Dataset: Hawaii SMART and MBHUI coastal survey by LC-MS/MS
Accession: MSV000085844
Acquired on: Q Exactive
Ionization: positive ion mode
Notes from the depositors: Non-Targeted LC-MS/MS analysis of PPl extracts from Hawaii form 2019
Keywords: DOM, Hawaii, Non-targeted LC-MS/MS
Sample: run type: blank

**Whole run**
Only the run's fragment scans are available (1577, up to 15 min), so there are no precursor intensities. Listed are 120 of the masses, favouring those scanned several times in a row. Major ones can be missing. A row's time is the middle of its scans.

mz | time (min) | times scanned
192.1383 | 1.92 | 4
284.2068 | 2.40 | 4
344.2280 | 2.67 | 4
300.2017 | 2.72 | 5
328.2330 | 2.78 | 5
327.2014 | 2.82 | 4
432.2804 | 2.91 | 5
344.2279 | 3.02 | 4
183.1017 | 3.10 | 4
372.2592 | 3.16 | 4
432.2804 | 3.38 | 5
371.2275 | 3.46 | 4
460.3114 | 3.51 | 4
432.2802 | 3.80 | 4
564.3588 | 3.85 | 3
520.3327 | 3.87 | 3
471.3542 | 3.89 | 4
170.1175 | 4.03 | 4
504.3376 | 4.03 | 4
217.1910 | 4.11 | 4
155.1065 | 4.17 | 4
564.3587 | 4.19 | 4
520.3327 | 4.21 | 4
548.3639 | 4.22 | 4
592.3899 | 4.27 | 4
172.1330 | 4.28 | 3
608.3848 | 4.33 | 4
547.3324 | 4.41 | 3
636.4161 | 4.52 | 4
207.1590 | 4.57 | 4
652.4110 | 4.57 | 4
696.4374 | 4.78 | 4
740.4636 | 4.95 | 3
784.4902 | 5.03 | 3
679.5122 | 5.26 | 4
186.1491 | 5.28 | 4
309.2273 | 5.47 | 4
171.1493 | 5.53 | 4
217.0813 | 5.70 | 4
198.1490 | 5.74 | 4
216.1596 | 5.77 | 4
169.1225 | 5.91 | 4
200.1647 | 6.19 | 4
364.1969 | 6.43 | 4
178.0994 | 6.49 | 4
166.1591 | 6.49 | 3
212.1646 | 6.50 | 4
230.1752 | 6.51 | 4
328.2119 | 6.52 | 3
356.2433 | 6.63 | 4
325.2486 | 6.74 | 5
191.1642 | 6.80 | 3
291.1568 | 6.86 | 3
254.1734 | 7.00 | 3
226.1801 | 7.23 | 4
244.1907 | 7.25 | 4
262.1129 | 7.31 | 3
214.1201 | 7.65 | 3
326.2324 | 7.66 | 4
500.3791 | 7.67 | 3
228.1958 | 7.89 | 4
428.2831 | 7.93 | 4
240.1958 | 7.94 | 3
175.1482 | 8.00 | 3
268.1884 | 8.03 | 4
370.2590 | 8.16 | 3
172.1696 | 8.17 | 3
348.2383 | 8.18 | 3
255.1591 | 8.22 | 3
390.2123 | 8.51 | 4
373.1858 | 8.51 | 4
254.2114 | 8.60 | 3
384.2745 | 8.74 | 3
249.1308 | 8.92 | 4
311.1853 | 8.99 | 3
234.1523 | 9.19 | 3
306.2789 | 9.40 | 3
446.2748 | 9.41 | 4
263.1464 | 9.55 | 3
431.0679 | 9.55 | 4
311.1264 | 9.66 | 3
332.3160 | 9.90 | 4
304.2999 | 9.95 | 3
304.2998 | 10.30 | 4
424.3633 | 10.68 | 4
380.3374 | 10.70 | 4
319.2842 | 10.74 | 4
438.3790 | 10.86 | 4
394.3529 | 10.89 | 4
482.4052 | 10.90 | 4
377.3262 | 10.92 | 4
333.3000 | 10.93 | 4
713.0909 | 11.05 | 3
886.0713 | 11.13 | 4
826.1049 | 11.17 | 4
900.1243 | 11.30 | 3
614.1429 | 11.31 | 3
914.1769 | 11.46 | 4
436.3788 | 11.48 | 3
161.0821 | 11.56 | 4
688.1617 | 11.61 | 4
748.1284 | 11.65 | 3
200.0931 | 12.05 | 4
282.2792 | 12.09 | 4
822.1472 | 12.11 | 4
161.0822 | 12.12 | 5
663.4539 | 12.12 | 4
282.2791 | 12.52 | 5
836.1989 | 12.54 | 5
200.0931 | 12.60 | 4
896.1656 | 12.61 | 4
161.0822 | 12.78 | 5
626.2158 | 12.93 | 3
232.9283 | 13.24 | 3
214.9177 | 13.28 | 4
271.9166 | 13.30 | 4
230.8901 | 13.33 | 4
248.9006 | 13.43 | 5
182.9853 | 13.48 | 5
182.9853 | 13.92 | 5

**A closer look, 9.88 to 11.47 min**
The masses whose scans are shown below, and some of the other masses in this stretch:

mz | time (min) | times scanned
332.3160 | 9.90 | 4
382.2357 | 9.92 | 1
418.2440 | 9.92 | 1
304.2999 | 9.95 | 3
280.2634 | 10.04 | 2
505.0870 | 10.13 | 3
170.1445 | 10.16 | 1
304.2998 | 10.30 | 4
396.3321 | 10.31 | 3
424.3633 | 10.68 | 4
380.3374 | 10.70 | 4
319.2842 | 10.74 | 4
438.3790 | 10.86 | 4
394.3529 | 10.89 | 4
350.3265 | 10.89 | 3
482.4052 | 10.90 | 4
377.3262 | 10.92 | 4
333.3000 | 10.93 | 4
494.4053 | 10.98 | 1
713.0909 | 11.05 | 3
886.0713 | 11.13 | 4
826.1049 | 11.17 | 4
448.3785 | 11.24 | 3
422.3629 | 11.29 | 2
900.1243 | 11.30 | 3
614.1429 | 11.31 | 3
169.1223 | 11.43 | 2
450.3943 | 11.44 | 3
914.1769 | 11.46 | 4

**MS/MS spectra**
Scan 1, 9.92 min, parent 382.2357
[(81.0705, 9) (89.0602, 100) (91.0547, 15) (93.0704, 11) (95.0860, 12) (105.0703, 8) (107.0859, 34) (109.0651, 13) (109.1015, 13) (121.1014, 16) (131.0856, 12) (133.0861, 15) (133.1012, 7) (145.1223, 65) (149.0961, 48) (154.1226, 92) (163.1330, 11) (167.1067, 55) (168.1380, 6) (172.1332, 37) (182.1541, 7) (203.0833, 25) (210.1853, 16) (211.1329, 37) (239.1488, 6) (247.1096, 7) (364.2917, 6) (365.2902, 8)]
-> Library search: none. No formula scored well. Small ions: 163.1330 C8H19O3+, 149.0961 C10H13O+, 145.1223 C8H17O2+, 133.1012 C10H13+, 133.0861 C6H13O3+, 131.0856 C10H11+, 121.1014 C9H13+, 109.1015 C8H13+, 109.0651 C7H9O+, 107.0859 C8H11+, 105.0703 C8H9+, 95.0860 C7H11+, 93.0704 C7H9+, 91.0547 C7H7+, 89.0602 C4H9O2+, 81.0705 C6H9+.

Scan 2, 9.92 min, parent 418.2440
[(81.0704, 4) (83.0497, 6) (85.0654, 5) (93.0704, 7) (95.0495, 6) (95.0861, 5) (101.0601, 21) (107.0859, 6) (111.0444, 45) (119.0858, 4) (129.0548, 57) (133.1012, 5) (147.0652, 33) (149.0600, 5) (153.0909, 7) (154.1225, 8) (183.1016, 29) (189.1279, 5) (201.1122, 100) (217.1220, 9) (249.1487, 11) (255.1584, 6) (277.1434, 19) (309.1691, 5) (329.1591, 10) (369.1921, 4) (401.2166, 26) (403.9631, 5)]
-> Ion formula C20H36NO8+; adduct and structure open. (p = 1.00).
Peak assignments: 81.0704 C6H9+ | 83.0497 C5H7O+ | 85.0654 C5H9O+ | 93.0704 C7H9+ | 95.0495 C6H7O+ | 95.0861 C7H11+ | 101.0601 C5H9O2+ | 107.0859 C8H11+ | 111.0444 C6H7O2+ | 119.0858 C9H11+ | 129.0548 C6H9O3+ | 133.1012 C10H13+ | 147.0652 C6H11O4+ | 149.0600 C9H9O2+ | 153.0909 C9H13O2+ | 154.1225 C9H16NO+ | 183.1016 C10H15O3+ | 189.1279 C13H17O+ | 201.1122 C10H17O4+ | 369.1921 C19H29O7+

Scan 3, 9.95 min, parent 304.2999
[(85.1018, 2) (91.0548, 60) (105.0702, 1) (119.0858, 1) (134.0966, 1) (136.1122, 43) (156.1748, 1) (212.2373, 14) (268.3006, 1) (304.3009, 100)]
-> Ion C21H38N+, likely [M]+ of C21H38N; structure open. (p = 0.90). Class: Benzene and substituted derivatives.
Peak assignments: 91.0548 C7H7+ | 136.1122 C9H14N+ (loss of C12H24) | 212.2373 C14H30N+ (loss of C7H8) | 304.3009 C21H38N+ (precursor)

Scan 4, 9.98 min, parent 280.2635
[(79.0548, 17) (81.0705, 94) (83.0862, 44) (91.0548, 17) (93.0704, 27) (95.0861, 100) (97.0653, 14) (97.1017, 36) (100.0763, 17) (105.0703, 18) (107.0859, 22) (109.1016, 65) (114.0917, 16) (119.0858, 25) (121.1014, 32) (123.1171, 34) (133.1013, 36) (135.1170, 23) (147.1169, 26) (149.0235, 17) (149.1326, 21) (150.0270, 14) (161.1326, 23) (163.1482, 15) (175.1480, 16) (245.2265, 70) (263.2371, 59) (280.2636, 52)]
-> Ion formula C18H34NO+; adduct and structure open. (p = 0.99). Class: Fatty Acyls.
Peak assignments: 79.0548 C6H7+ | 81.0705 C6H9+ (loss of C12H25NO) | 83.0862 C6H11+ (loss of C12H23NO) | 91.0548 C7H7+ | 93.0704 C7H9+ (loss of C11H25NO) | 95.0861 C7H11+ (loss of C11H23NO) | 97.0653 C6H9O+ (loss of C12H25N) | 97.1017 C7H13+ (loss of C11H21NO) | 100.0763 C5H10NO+ (loss of C13H24) | 105.0703 C8H9+ | 107.0859 C8H11+ (loss of C10H23NO) | 109.1016 C8H13+ (loss of C10H21NO) | 114.0917 C6H12NO+ (loss of C12H22) | 119.0858 C9H11+ | 121.1014 C9H13+ (loss of C9H21NO) | 123.1171 C9H15+ (loss of C9H19NO) | 133.1013 C10H13+ | 135.1170 C10H15+ (loss of C8H19NO) | 147.1169 C11H15+ | 149.1326 C11H17+ (loss of C7H17NO) | 163.1482 C12H19+ (loss of C6H15NO) | 245.2265 C18H29+ (loss of H2O + NH3) | 263.2371 C18H31O+ (loss of NH3) | 280.2636 C18H34NO+ (precursor)

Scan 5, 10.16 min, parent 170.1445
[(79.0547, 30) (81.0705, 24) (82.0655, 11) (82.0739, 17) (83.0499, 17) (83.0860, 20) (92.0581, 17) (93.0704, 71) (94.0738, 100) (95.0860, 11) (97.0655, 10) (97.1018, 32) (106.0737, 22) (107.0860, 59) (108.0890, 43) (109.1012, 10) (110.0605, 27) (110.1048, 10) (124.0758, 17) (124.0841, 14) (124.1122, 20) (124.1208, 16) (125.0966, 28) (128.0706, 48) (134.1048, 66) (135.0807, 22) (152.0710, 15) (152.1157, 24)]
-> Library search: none. No formula scored well.

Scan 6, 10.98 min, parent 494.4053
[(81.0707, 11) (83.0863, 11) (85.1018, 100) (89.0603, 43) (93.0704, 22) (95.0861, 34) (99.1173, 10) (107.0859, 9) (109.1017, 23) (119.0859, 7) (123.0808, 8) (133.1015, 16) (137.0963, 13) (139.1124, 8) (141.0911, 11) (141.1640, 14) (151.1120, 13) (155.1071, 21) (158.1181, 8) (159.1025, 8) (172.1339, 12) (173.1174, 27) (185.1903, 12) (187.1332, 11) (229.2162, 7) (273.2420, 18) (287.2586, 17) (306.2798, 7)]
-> Ion C26H56NO7+, likely [M+NH4]+ of C26H52O7; structure open. (p = 0.97).
Peak assignments: 81.0707 C6H9+ | 83.0863 C6H11+ | 85.1018 C6H13+ | 93.0704 C7H9+ | 95.0861 C7H11+ | 99.1173 C7H15+ | 107.0859 C8H11+ | 109.1017 C8H13+ | 119.0859 C9H11+ | 123.0808 C8H11O+ | 133.1015 C10H13+ | 137.0963 C9H13O+ | 139.1124 C9H15O+ | 141.0911 C8H13O2+ | 141.1640 C10H21+ | 151.1120 C10H15O+ | 155.1071 C9H15O2+ | 158.1181 C8H16NO2+ | 159.1025 C8H15O3+ | 172.1339 C9H18NO2+ | 173.1174 C9H17O3+ | 185.1903 C12H25O+ | 187.1332 C10H19O3+ | 229.2162 C14H29O2+ | 287.2586 C17H35O3+

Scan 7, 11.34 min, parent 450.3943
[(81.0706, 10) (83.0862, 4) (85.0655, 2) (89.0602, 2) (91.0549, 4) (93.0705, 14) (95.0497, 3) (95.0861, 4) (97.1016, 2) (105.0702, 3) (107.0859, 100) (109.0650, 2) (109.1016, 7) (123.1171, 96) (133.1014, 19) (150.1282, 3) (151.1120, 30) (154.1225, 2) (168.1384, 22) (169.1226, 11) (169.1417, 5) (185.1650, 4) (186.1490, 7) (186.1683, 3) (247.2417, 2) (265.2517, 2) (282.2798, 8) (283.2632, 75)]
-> Ion formula C28H52NO3+; adduct and structure open. (p = 0.96).
Peak assignments: 81.0706 C6H9+ | 91.0549 C7H7+ | 93.0705 C7H9+ | 107.0859 C8H11+ | 109.1016 C8H13+ | 123.1171 C9H15+ | 133.1014 C10H13+ | 151.1120 C10H15O+ | 168.1384 C10H18NO+ | 169.1226 C10H17O2+ | 186.1490 C10H20NO2+ | 282.2798 C18H36NO+ (loss of C10H16O2) | 283.2632 C18H35O2+ (loss of C10H17NO)

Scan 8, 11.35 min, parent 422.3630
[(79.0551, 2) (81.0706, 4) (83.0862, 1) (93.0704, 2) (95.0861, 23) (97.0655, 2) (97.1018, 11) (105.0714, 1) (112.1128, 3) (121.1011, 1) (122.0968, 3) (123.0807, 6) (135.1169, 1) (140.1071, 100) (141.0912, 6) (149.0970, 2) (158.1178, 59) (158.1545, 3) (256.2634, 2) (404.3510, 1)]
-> Level 3: related to FA 18:1 amide of gamma-aminobutyric acid, with +C4H6 (+54.0470 Da). That gives C26H47NO3 ([M+H]+). The scaffold is a hypothesis.
Peak assignments: 79.0551 C6H7+ | 81.0706 C6H9+ | 83.0862 C6H11+ | 93.0704 C7H9+ | 95.0861 C7H11+ | 97.1018 C7H13+ | 121.1011 C9H13+ | 123.0807 C8H11O+ | 135.1169 C10H15+ | 140.1071 C8H14NO+ | 141.0912 C8H13O2+ | 158.1178 C8H16NO2+

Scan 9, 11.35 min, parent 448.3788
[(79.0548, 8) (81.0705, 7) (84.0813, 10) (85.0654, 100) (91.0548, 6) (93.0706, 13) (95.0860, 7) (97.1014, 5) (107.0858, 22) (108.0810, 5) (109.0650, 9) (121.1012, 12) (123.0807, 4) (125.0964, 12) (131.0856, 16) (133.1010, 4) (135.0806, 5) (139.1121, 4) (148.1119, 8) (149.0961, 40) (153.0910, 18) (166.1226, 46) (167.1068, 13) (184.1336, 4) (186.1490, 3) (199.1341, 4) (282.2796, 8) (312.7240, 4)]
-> Ion formula C28H50NO3+; adduct and structure open. (p = 0.99).
Peak assignments: 79.0548 C6H7+ | 81.0705 C6H9+ | 84.0813 C5H10N+ | 85.0654 C5H9O+ | 91.0548 C7H7+ | 93.0706 C7H9+ | 95.0860 C7H11+ | 97.1014 C7H13+ | 107.0858 C8H11+ | 108.0810 C7H10N+ | 109.0650 C7H9O+ | 121.1012 C9H13+ | 125.0964 C8H13O+ | 131.0856 C10H11+ | 135.0806 C9H11O+ | 148.1119 C10H14N+ | 149.0961 C10H13O+ | 153.0910 C9H13O2+ | 166.1226 C10H16NO+ | 167.1068 C10H15O2+ | 184.1336 C10H18NO2+ | 282.2796 C18H36NO+ (loss of C10H14O2)

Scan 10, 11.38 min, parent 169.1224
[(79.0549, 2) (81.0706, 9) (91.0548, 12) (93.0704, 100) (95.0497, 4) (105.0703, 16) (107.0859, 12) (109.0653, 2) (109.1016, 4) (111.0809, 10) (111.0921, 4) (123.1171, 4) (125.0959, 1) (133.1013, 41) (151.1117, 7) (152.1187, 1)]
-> Ion formula C10H17O2+; adduct and structure open. (p = 1.00).
Peak assignments: 81.0706 C6H9+ (loss of C4H8O2) | 91.0548 C7H7+ | 93.0704 C7H9+ (loss of C3H8O2) | 95.0497 C6H7O+ (loss of C4H10O) | 105.0703 C8H9+ | 107.0859 C8H11+ (loss of C2H6O2) | 109.1016 C8H13+ (loss of C2H4O2) | 111.0809 C7H11O+ (loss of C3H6O) | 123.1171 C9H15+ (loss of CH2O2) | 133.1013 C10H13+ (loss of 2 H2O) | 151.1117 C10H15O+ (loss of H2O)

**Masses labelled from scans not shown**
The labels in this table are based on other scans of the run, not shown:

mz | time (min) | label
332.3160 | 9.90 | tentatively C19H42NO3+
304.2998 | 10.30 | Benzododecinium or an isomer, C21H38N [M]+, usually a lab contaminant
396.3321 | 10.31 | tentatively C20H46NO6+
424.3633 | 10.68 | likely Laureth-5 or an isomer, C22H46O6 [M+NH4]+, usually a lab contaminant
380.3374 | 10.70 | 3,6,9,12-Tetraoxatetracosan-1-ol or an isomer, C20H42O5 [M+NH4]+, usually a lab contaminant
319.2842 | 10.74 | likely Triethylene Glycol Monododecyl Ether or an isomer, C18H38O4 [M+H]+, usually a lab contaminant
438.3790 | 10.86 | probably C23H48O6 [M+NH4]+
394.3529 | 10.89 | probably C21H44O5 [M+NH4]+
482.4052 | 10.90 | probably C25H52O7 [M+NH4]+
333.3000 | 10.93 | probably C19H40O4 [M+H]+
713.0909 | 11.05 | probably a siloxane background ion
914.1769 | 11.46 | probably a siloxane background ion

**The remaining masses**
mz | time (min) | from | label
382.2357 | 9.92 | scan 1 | unknown
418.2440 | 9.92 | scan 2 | C20H36NO8+
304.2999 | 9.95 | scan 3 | probably C21H38N [M]+
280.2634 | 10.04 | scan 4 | C18H34NO+
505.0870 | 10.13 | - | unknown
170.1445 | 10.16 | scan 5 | unknown
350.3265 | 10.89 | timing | probably [M+NH4]+ of the molecule that gives 333.3000 (C19H40O4)
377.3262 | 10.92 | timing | probably [M+H]+ of the molecule that gives 394.3529 (C21H44O5)
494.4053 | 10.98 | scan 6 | probably C26H52O7 [M+NH4]+
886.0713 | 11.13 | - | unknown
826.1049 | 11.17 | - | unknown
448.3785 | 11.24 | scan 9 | C28H50NO3+
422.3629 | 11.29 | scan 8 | probably C26H47NO3 [M+H]+
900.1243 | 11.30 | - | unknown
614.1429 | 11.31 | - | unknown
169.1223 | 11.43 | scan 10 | C10H17O2+
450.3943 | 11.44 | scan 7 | C28H52NO3+

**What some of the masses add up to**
- At 10.89 min, 2 masses probably come from one molecule, C21H44O5: 394.3529 [M+NH4]+ and 377.3262 [M+H]+.
- At 10.93 min, 2 masses probably come from one molecule, C19H40O4: 333.3000 [M+H]+ and 350.3265 [M+NH4]+.